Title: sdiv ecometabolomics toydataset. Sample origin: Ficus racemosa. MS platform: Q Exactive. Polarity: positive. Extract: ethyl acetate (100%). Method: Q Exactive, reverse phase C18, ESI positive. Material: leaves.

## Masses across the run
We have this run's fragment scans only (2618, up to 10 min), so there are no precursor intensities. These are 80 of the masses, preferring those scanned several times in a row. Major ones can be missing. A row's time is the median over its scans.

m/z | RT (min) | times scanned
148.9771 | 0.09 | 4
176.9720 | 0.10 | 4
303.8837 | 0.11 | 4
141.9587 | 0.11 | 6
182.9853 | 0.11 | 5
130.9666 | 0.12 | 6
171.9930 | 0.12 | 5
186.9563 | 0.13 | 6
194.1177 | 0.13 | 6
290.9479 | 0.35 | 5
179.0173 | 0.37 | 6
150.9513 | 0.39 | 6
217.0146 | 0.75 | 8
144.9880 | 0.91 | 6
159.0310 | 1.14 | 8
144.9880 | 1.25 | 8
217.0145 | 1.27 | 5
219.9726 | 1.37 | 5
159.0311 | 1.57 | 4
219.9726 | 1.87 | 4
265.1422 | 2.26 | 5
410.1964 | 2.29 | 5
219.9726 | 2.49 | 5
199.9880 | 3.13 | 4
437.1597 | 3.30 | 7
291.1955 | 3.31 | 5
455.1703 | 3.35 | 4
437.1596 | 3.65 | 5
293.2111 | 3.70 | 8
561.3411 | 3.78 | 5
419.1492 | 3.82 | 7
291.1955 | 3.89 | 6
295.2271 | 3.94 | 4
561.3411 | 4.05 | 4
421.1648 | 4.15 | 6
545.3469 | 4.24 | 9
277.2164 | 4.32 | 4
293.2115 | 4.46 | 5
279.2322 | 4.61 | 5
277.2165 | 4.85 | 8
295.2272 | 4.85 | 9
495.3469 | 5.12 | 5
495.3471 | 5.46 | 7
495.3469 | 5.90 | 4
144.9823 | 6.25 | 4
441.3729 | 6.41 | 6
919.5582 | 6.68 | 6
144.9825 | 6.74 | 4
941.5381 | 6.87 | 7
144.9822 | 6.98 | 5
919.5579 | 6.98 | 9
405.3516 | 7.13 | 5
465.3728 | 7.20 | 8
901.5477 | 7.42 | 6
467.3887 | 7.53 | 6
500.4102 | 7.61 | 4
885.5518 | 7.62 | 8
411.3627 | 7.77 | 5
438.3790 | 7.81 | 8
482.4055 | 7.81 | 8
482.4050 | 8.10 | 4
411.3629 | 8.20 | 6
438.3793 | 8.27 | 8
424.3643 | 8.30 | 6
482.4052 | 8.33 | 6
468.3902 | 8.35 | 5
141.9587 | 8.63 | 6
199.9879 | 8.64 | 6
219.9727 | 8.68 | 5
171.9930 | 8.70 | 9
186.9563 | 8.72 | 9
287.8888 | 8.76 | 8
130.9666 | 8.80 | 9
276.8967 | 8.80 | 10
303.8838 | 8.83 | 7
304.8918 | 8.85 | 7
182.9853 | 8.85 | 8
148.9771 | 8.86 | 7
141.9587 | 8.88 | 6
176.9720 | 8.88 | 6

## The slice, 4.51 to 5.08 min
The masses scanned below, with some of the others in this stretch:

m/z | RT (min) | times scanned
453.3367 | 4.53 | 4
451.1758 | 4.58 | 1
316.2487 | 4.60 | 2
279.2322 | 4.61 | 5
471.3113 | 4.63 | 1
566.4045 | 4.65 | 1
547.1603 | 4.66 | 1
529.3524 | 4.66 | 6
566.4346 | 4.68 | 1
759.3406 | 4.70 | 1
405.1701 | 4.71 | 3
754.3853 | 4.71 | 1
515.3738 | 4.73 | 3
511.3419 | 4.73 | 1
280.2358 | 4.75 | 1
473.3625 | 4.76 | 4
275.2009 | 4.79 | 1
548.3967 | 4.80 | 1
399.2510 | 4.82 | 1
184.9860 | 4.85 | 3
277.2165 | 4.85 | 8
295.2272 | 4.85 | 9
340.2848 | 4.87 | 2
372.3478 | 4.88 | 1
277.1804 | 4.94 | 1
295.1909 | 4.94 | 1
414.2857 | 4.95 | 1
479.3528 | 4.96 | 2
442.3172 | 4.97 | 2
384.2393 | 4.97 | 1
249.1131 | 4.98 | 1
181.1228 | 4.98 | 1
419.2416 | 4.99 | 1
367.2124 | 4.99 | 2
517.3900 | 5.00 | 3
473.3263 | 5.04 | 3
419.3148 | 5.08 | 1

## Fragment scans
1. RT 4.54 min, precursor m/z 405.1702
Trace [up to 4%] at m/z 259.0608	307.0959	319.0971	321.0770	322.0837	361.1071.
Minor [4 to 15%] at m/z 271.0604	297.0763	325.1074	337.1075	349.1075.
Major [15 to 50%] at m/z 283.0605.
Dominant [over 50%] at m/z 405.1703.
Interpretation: Ion C25H25O5+, likely [M+H]+ of C25H24O5; structure open. (p = 0.73). Class: Isoflavonoids.
Fragment ions:
m/z 405.1703 C25H25O5+ precursor
m/z 349.1075 C21H17O5+
m/z 337.1075 C20H17O5+
m/z 325.1074 C19H17O5+
m/z 297.0763 C17H13O5+
m/z 283.0605 C16H11O5+
m/z 271.0604 C15H11O5+

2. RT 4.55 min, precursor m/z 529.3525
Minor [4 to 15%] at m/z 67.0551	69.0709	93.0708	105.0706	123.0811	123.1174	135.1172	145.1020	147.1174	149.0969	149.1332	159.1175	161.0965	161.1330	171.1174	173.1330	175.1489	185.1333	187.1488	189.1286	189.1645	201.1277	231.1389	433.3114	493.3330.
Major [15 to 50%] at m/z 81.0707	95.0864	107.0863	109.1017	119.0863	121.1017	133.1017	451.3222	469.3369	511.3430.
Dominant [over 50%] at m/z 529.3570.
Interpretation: Composition C32H49O6+; not identified further. (p = 1.00).
Fragment ions:
m/z 529.3570 C32H49O6+ precursor
m/z 511.3430 C32H47O5+
m/z 493.3330 C32H45O4+
m/z 451.3222 C30H43O3+
m/z 433.3114 C30H41O2+
m/z 231.1389 C15H19O2+
m/z 201.1277 C14H17O+
m/z 189.1645 C14H21+
m/z 189.1286 C13H17O+
m/z 187.1488 C14H19+
m/z 185.1333 C14H17+
m/z 175.1489 C13H19+
m/z 173.1330 C13H17+
m/z 171.1174 C13H15+
m/z 161.1330 C12H17+
m/z 161.0965 C11H13O+
m/z 159.1175 C12H15+
m/z 149.1332 C11H17+
m/z 149.0969 C10H13O+
m/z 147.1174 C11H15+
m/z 145.1020 C11H13+
m/z 135.1172 C10H15+
m/z 123.1174 C9H15+
m/z 123.0811 C8H11O+
m/z 119.0863 C9H11+
m/z 109.1017 C8H13+
m/z 107.0863 C8H11+
m/z 105.0706 C8H9+
m/z 95.0864 C7H11+
m/z 93.0708 C7H9+
m/z 81.0707 C6H9+
m/z 69.0709 C5H9+
m/z 67.0551 C5H7+

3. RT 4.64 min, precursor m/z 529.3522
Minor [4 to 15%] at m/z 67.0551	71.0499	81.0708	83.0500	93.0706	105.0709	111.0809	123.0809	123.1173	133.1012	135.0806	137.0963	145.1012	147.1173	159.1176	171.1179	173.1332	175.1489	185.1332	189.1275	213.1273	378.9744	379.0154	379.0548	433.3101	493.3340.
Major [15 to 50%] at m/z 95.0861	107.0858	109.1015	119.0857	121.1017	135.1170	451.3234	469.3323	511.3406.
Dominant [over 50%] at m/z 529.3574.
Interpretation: Composition C32H49O6+; not identified further. (p = 1.00).
Fragment ions:
m/z 529.3574 C32H49O6+ precursor
m/z 493.3340 C32H45O4+
m/z 469.3323 C30H45O4+
m/z 451.3234 C30H43O3+
m/z 189.1275 C13H17O+
m/z 185.1332 C14H17+
m/z 175.1489 C13H19+
m/z 173.1332 C13H17+
m/z 171.1179 C13H15+
m/z 159.1176 C12H15+
m/z 147.1173 C11H15+
m/z 145.1012 C11H13+
m/z 137.0963 C9H13O+
m/z 135.1170 C10H15+
m/z 135.0806 C9H11O+
m/z 123.1173 C9H15+
m/z 123.0809 C8H11O+
m/z 119.0857 C9H11+
m/z 111.0809 C7H11O+
m/z 109.1015 C8H13+
m/z 107.0858 C8H11+
m/z 105.0709 C8H9+
m/z 95.0861 C7H11+
m/z 93.0706 C7H9+
m/z 83.0500 C5H7O+
m/z 81.0708 C6H9+
m/z 71.0499 C4H7O+
m/z 67.0551 C5H7+

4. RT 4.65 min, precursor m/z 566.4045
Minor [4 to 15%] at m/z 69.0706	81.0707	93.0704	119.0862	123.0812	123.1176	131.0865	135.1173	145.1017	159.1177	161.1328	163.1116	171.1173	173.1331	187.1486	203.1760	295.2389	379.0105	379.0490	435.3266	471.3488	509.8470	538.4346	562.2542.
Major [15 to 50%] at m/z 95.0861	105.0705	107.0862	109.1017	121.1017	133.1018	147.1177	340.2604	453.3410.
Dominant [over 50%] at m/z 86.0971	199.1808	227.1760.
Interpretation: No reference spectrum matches. No formula scored well. Small ions: 173.1331 C13H17+, 171.1173 C13H15+, 161.1328 C12H17+, 159.1177 C12H15+, 147.1177 C11H15+, 145.1017 C11H13+, 135.1173 C10H15+, 131.0865 C10H11+, 123.1176 C9H15+, 123.0812 C8H11O+, 119.0862 C9H11+, 109.1017 C8H13+, 107.0862 C8H11+, 105.0705 C8H9+, 95.0861 C7H11+, 93.0704 C7H9+, 86.0971 C5H12N+, 81.0707 C6H9+, 69.0706 C5H9+. Often a marker: 86.0971 (leucine or isoleucine immonium); isomers are possible.

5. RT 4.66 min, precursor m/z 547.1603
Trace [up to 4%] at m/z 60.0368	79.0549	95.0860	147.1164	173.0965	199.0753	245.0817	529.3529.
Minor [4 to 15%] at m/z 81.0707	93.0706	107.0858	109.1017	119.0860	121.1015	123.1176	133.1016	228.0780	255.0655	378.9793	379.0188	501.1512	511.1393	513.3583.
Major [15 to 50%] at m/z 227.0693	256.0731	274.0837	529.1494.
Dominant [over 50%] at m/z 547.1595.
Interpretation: Ion formula probably C30H27O10+.

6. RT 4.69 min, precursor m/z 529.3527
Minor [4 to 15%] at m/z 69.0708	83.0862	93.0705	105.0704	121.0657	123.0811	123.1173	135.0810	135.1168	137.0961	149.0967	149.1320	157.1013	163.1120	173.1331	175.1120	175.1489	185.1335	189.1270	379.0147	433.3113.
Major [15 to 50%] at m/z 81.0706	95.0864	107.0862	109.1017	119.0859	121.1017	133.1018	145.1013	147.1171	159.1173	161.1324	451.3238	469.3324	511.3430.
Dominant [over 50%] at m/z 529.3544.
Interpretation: Composition C32H49O6+; not identified further. (p = 1.00).
Fragment ions:
m/z 529.3544 C32H49O6+ precursor
m/z 511.3430 C32H47O5+
m/z 469.3324 C30H45O4+
m/z 451.3238 C30H43O3+
m/z 433.3113 C30H41O2+
m/z 185.1335 C14H17+
m/z 175.1489 C13H19+
m/z 175.1120 C12H15O+
m/z 173.1331 C13H17+
m/z 163.1120 C11H15O+
m/z 161.1324 C12H17+
m/z 159.1173 C12H15+
m/z 157.1013 C12H13+
m/z 149.0967 C10H13O+
m/z 147.1171 C11H15+
m/z 145.1013 C11H13+
m/z 137.0961 C9H13O+
m/z 135.1168 C10H15+
m/z 135.0810 C9H11O+
m/z 123.1173 C9H15+
m/z 123.0811 C8H11O+
m/z 121.0657 C8H9O+
m/z 119.0859 C9H11+
m/z 109.1017 C8H13+
m/z 107.0862 C8H11+
m/z 105.0704 C8H9+
m/z 95.0864 C7H11+
m/z 93.0705 C7H9+
m/z 83.0862 C6H11+
m/z 81.0706 C6H9+
m/z 69.0708 C5H9+

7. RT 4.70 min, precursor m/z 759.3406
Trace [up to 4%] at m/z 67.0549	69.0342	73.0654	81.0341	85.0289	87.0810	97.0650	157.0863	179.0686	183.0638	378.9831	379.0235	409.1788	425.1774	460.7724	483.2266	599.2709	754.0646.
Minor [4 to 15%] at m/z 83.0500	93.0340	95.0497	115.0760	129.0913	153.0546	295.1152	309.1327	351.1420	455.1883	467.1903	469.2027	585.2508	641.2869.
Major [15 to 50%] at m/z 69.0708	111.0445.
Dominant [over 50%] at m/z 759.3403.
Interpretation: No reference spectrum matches. No formula scored well. Small ions: 129.0913 C7H13O2+, 115.0760 C6H11O2+, 111.0445 C6H7O2+, 95.0497 C6H7O+, 93.0340 C6H5O+, 83.0500 C5H7O+, 69.0342 C4H5O+.

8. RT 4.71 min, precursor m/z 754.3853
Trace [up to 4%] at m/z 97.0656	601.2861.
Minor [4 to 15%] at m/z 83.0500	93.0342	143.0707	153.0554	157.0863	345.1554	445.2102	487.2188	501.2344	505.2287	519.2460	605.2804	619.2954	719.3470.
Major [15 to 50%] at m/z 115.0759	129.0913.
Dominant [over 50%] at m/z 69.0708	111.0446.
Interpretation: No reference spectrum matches. No formula scored well. Small ions: 157.0863 C8H13O3+, 153.0554 C8H9O3+, 143.0707 C7H11O3+, 129.0913 C7H13O2+, 115.0759 C6H11O2+, 111.0446 C6H7O2+, 93.0342 C6H5O+, 83.0500 C5H7O+.

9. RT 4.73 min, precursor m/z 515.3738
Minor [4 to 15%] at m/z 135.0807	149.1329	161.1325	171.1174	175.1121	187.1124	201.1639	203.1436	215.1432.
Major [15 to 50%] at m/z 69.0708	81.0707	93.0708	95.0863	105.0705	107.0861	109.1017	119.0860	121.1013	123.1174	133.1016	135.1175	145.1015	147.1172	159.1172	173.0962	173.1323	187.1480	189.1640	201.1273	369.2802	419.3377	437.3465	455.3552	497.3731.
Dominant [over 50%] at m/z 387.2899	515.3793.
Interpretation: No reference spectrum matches. No formula scored well. Precursor loses C2H4O2 to 455.3552. Small ions: 171.1174 C13H15+, 159.1172 C12H15+, 149.1329 C11H17+, 147.1172 C11H15+, 145.1015 C11H13+, 135.1175 C10H15+, 135.0807 C9H11O+, 123.1174 C9H15+, 119.0860 C9H11+, 109.1017 C8H13+, 107.0861 C8H11+, 105.0705 C8H9+, 95.0863 C7H11+, 93.0708 C7H9+, 81.0707 C6H9+.

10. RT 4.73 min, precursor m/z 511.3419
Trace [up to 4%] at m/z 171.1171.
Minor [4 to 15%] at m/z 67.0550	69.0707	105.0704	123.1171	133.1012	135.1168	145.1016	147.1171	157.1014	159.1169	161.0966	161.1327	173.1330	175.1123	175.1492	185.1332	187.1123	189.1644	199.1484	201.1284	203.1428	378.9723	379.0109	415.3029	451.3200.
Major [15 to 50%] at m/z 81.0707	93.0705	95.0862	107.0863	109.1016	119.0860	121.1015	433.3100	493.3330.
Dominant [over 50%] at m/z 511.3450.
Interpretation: Composition C32H47O5+; not identified further. (p = 1.00).
Fragment ions:
m/z 511.3450 C32H47O5+ precursor
m/z 493.3330 C32H45O4+
m/z 201.1284 C14H17O+
m/z 199.1484 C15H19+
m/z 189.1644 C14H21+
m/z 187.1123 C13H15O+
m/z 185.1332 C14H17+
m/z 175.1492 C13H19+
m/z 175.1123 C12H15O+
m/z 173.1330 C13H17+
m/z 171.1171 C13H15+
m/z 161.1327 C12H17+
m/z 161.0966 C11H13O+
m/z 159.1169 C12H15+
m/z 157.1014 C12H13+
m/z 147.1171 C11H15+
m/z 145.1016 C11H13+
m/z 135.1168 C10H15+
m/z 123.1171 C9H15+
m/z 119.0860 C9H11+
m/z 109.1016 C8H13+
m/z 107.0863 C8H11+
m/z 105.0704 C8H9+
m/z 95.0862 C7H11+
m/z 93.0705 C7H9+
m/z 81.0707 C6H9+
m/z 69.0707 C5H9+
m/z 67.0550 C5H7+

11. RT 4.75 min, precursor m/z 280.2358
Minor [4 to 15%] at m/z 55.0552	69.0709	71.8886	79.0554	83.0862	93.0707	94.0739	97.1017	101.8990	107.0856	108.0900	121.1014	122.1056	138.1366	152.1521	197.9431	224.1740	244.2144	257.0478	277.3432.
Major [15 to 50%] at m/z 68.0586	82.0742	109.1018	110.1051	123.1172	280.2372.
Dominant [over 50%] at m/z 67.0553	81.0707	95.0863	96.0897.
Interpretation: Composition C18H31O2+; not identified further. (p = 0.98) Class: Fatty Acyls. The selected precursor is its M+1 isotope peak.

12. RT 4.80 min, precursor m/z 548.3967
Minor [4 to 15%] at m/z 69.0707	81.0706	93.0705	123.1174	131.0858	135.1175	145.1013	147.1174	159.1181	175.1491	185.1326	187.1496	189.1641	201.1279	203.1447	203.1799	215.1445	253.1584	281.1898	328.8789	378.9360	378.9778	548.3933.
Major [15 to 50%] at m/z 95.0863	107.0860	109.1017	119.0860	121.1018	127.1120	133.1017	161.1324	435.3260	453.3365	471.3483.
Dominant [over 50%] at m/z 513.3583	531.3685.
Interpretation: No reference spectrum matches. No formula scored well. Small ions: 147.1174 C11H15+, 145.1013 C11H13+, 135.1175 C10H15+, 131.0858 C10H11+, 127.1120 C8H15O+, 123.1174 C9H15+, 119.0860 C9H11+, 109.1017 C8H13+, 107.0860 C8H11+, 95.0863 C7H11+, 93.0705 C7H9+, 81.0706 C6H9+.

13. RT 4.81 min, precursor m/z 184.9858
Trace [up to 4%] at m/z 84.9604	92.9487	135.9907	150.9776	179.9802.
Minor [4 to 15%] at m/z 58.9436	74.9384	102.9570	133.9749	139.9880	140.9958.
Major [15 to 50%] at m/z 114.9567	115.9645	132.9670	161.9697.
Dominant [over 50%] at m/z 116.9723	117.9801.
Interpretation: Likely inorganic or metal-containing ion. (p = 0.80)

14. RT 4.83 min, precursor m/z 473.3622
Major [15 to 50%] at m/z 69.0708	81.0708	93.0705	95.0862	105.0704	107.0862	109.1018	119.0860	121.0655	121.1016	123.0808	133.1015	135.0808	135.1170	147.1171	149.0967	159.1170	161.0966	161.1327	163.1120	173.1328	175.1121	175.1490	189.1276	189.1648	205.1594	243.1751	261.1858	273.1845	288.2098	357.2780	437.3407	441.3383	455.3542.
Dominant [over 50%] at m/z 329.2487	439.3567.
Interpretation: Ion C30H49O4+, likely [M+H]+ of C30H48O4; structure open. (p = 0.80). Class: Prenol lipids.
Fragment ions:
m/z 455.3542 C30H47O3+
m/z 441.3383 C29H45O3+
m/z 329.2487 C22H33O2+
m/z 288.2098 C19H28O2+•
m/z 261.1858 C17H25O2+
m/z 243.1751 C17H23O+
m/z 205.1594 C14H21O+
m/z 189.1648 C14H21+
m/z 189.1276 C13H17O+
m/z 175.1490 C13H19+
m/z 175.1121 C12H15O+
m/z 173.1328 C13H17+
m/z 163.1120 C11H15O+
m/z 161.1327 C12H17+
m/z 161.0966 C11H13O+
m/z 159.1170 C12H15+
m/z 149.0967 C10H13O+
m/z 147.1171 C11H15+
m/z 135.1170 C10H15+
m/z 135.0808 C9H11O+
m/z 123.0808 C8H11O+
m/z 121.0655 C8H9O+
m/z 119.0860 C9H11+
m/z 109.1018 C8H13+
m/z 107.0862 C8H11+
m/z 105.0704 C8H9+
m/z 95.0862 C7H11+
m/z 93.0705 C7H9+
m/z 81.0708 C6H9+
m/z 69.0708 C5H9+

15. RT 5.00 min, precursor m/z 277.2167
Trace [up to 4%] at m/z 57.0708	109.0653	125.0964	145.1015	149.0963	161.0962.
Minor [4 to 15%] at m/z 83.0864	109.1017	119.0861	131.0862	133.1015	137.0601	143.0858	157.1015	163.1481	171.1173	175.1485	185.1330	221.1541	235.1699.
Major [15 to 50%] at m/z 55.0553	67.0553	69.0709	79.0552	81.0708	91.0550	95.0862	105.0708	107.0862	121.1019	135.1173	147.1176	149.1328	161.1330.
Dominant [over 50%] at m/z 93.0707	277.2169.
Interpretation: Composition C18H29O2+; not identified further. (p = 1.00).
Fragment ions:
m/z 277.2169 C18H29O2+ precursor
m/z 235.1699 C15H23O2+
m/z 221.1541 C14H21O2+
m/z 175.1485 C13H19+
m/z 163.1481 C12H19+
m/z 161.1330 C12H17+
m/z 161.0962 C11H13O+
m/z 149.1328 C11H17+
m/z 149.0963 C10H13O+
m/z 147.1176 C11H15+
m/z 145.1015 C11H13+
m/z 143.0858 C11H11+
m/z 137.0601 C8H9O2+
m/z 135.1173 C10H15+
m/z 131.0862 C10H11+
m/z 125.0964 C8H13O+
m/z 119.0861 C9H11+
m/z 109.1017 C8H13+
m/z 109.0653 C7H9O+
m/z 107.0862 C8H11+
m/z 105.0708 C8H9+
m/z 95.0862 C7H11+
m/z 93.0707 C7H9+
m/z 91.0550 C7H7+
m/z 83.0864 C6H11+
m/z 81.0708 C6H9+
m/z 79.0552 C6H7+
m/z 69.0709 C5H9+
m/z 67.0553 C5H7+
m/z 57.0708 C4H9+
m/z 55.0553 C4H7+

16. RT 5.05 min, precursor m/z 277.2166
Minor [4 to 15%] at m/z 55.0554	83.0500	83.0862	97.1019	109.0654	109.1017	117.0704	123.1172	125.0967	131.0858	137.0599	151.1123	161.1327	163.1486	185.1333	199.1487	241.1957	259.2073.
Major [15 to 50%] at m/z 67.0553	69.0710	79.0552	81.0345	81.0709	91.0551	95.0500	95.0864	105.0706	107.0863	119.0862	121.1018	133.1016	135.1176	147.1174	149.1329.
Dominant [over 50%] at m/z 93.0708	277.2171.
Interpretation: Composition C18H29O2+; not identified further. (p = 1.00).
Fragment ions:
m/z 277.2171 C18H29O2+ precursor
m/z 259.2073 C18H27O+
m/z 241.1957 C18H25+
m/z 199.1487 C15H19+
m/z 163.1486 C12H19+
m/z 161.1327 C12H17+
m/z 151.1123 C10H15O+
m/z 149.1329 C11H17+
m/z 147.1174 C11H15+
m/z 137.0599 C8H9O2+
m/z 135.1176 C10H15+
m/z 131.0858 C10H11+
m/z 125.0967 C8H13O+
m/z 123.1172 C9H15+
m/z 119.0862 C9H11+
m/z 117.0704 C9H9+
m/z 109.1017 C8H13+
m/z 109.0654 C7H9O+
m/z 107.0863 C8H11+
m/z 105.0706 C8H9+
m/z 97.1019 C7H13+
m/z 95.0864 C7H11+
m/z 95.0500 C6H7O+
m/z 93.0708 C7H9+
m/z 91.0551 C7H7+
m/z 83.0862 C6H11+
m/z 83.0500 C5H7O+
m/z 81.0709 C6H9+
m/z 81.0345 C5H5O+
m/z 79.0552 C6H7+
m/z 69.0710 C5H9+
m/z 67.0553 C5H7+
m/z 55.0554 C4H7+

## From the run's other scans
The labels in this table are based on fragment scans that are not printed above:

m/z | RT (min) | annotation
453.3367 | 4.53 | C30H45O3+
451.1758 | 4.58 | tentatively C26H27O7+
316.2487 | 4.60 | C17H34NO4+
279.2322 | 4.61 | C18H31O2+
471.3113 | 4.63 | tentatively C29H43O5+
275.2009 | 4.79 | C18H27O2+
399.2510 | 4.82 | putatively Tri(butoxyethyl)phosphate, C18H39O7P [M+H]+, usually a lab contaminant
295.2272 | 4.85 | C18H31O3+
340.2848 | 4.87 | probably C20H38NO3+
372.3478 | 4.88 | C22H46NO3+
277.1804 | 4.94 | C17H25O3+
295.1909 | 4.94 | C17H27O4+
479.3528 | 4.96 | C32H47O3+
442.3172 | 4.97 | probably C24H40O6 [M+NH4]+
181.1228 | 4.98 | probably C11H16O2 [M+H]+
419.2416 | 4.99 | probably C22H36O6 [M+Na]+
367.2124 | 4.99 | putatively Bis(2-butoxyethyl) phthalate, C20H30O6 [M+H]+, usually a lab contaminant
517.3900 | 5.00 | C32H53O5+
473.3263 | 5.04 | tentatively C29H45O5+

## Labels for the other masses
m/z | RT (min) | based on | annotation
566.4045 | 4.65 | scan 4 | no label
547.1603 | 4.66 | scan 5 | tentatively C30H27O10+
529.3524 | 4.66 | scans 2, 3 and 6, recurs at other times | C32H49O6+ (perhaps background, or a peak's tail)
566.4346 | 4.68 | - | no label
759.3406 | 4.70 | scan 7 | no label
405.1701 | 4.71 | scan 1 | probably C25H24O5 [M+H]+
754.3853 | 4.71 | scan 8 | no label
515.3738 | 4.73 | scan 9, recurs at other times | no label (perhaps background, or a peak's tail)
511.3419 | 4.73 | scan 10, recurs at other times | C32H47O5+ (perhaps background, or a peak's tail)
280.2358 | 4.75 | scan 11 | perhaps an isotope peak of C18H31O2+
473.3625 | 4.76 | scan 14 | probably C30H48O4 [M+H]+
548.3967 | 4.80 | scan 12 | no label
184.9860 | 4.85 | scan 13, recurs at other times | probably an inorganic or metal-containing ion (perhaps background, or a peak's tail)
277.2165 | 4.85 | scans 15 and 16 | C18H29O2+
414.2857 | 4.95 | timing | probably [M+NH4]+ of the molecule that gives 419.2416 (C22H36O6)
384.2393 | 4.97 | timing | probably [M+NH4]+ of the molecule that gives 367.2124 (putatively Bis(2-butoxyethyl) phthalate), usually a lab contaminant
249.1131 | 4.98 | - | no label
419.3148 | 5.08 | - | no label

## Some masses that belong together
- At 4.99 min, 2 masses probably come from one molecule, C22H36O6: 419.2416 [M+Na]+ and 414.2857 [M+NH4]+.
- At 4.99 min, 2 masses probably come from one molecule, putatively Bis(2-butoxyethyl) phthalate (C20H30O6), usually a lab contaminant: 367.2124 [M+H]+ and 384.2393 [M+NH4]+.